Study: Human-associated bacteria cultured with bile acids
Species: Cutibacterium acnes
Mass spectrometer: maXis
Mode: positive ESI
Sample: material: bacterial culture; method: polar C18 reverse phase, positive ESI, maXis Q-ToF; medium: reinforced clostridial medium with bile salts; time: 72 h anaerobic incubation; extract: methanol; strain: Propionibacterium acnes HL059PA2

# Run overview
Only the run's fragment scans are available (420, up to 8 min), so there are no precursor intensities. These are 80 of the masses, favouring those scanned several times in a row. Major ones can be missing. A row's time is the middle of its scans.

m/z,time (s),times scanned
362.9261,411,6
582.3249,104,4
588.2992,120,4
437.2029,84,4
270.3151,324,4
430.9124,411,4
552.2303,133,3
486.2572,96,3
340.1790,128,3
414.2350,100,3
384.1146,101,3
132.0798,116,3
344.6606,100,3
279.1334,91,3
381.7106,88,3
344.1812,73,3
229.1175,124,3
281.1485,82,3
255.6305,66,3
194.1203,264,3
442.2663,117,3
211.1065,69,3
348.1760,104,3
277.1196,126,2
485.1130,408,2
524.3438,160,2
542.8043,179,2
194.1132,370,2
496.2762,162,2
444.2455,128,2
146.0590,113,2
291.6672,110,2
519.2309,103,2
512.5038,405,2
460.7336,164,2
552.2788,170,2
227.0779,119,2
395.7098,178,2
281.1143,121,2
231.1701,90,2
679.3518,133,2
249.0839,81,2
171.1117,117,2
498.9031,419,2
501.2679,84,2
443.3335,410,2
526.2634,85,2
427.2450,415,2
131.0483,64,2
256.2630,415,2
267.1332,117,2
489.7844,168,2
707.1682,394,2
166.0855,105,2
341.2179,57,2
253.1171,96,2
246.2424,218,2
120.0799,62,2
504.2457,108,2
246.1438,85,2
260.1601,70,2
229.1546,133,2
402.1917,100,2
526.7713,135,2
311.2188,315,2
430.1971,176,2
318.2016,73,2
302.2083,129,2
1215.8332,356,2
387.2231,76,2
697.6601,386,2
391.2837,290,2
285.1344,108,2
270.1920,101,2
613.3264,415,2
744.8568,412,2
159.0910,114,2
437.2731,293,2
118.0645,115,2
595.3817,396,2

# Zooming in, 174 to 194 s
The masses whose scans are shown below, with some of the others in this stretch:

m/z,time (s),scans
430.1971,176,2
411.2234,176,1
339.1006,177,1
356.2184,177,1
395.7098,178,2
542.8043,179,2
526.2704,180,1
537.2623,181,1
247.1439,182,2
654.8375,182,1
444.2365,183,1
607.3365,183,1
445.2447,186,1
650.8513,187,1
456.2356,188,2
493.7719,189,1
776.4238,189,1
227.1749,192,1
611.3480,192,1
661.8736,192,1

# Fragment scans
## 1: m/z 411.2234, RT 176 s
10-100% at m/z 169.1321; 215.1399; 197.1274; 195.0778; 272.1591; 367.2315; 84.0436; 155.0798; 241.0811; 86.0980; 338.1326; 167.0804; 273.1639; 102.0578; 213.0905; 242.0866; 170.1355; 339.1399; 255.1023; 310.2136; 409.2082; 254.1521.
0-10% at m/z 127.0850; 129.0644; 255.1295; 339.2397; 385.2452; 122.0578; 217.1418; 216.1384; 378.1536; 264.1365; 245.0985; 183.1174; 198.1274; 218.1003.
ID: Ion formula probably C19H31N4O6+. A better scan would help confirm this.

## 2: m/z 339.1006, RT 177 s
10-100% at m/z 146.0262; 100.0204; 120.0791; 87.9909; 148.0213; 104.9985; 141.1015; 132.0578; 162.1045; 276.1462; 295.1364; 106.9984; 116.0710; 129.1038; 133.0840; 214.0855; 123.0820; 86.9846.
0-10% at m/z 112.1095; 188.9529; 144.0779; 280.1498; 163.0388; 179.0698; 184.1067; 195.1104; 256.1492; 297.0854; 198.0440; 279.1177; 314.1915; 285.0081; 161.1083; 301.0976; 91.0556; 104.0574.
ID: Likely formula C15H18N2O5S ([M+H]+, ion C15H19N2O5S+). A better scan would help confirm this.
Annotated peaks: 214.0855: C13H12NO2+ | 198.0440: C5H12NO5S+ | 179.0698: C10H11O3+ | 163.0388: C9H7O3+ | 162.1045: C11H14O+• | 161.1083: C10H13N2+ | 148.0213: C8H6NS+ | 146.0262: C5H8NO2S+ | 141.1015: C7H13N2O+ | 132.0578: C9H8O+• | 116.0710: C5H10NO2+ | 106.9984: C2H3O5+

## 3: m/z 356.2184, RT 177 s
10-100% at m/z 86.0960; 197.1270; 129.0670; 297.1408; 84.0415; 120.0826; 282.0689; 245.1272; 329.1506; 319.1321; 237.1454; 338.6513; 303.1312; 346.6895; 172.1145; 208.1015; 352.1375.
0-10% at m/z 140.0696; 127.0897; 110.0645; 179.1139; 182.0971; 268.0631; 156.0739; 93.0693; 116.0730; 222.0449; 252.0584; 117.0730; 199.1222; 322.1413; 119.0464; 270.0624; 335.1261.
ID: Ion formula probably C17H30N3O5+.

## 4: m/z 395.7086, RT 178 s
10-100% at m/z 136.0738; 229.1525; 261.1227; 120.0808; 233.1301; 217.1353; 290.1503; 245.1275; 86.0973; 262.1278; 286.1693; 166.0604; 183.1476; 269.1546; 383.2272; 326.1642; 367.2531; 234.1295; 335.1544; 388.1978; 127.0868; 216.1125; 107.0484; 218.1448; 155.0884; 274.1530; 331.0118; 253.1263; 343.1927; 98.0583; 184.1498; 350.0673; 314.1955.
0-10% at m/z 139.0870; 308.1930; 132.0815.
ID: By mass alone: 139.0870 C7H11N2O+, 132.0815 C9H10N+, 127.0868 C6H11N2O+, 120.0808 C8H10N+, 86.0973 C5H12N+. Possible markers: 120.0808 (phenylalanine immonium), 86.0973 (leucine or isoleucine immonium).

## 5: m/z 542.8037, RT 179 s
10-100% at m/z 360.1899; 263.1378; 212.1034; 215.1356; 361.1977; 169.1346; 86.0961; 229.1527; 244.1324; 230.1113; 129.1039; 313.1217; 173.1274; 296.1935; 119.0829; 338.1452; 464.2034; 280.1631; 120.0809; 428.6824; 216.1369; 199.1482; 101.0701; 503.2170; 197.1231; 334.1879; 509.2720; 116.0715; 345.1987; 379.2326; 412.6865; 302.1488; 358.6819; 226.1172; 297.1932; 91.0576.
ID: By mass alone: 120.0809 C8H10N+, 116.0715 C5H10NO2+, 101.0701 C4H9N2O+, 86.0961 C5H12N+. Possible markers: 120.0809 (phenylalanine immonium), 86.0961 (leucine or isoleucine immonium).

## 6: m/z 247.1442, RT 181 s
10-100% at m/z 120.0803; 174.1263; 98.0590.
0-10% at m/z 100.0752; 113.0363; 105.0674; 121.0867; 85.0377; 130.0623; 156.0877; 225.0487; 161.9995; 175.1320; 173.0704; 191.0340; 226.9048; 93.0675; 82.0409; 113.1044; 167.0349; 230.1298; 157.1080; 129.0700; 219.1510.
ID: Ion formula probably C14H19N2O2+.
Annotated peaks: 120.0803: C8H10N+ | 100.0752: C5H10NO+

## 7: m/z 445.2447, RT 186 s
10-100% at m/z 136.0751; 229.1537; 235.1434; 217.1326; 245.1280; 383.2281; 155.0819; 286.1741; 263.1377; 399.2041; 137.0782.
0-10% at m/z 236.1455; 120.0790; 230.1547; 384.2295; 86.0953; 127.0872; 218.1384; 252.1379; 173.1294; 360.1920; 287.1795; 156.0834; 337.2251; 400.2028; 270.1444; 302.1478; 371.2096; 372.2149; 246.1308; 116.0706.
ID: Candidate ion formulas, none certain: C23H33N4O5+ 0.14. Neutral losses: C2H6O to 399.2041. By mass alone: 127.0872 C6H11N2O+.

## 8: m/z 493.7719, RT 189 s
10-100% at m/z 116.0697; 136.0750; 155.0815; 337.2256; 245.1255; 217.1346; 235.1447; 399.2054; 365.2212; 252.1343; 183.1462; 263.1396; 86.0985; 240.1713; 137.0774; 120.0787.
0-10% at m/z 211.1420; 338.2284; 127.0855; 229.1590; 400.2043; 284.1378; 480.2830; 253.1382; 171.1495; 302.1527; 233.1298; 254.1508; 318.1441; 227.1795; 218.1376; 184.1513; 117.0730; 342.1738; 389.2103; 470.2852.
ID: By mass alone: 171.1495 C9H19N2O+, 116.0697 C5H10NO2+.

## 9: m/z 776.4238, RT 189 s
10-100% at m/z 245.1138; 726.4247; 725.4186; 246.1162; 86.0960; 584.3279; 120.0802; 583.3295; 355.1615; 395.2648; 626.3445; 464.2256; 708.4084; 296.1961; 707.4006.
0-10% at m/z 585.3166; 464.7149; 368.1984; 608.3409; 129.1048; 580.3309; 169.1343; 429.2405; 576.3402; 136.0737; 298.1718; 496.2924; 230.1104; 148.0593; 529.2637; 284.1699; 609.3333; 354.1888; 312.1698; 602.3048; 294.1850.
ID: By mass alone: 169.1343 C9H17N2O+, 120.0802 C8H10N+, 86.0960 C5H12N+. Possible markers: 86.0960 (leucine or isoleucine immonium).

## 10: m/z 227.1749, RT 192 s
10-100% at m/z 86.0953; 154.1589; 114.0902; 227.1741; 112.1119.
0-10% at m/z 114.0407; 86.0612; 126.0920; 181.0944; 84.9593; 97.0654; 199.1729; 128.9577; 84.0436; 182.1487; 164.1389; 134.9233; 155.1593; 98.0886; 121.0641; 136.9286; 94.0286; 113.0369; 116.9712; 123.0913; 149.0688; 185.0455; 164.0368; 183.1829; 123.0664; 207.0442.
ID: Ion formula probably C12H23N2O2+.

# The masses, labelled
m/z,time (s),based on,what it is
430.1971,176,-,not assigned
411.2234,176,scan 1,tentatively C19H31N4O6+
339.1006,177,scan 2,probably C15H18N2O5S [M+H]+
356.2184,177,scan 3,tentatively C17H30N3O5+
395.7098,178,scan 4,not assigned
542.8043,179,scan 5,not assigned
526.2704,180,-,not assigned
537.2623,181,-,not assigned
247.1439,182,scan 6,tentatively C14H19N2O2+
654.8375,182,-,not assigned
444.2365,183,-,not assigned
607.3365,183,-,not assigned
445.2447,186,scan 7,not assigned
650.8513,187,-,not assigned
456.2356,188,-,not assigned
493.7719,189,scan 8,not assigned
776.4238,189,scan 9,not assigned
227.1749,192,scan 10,tentatively C12H23N2O2+
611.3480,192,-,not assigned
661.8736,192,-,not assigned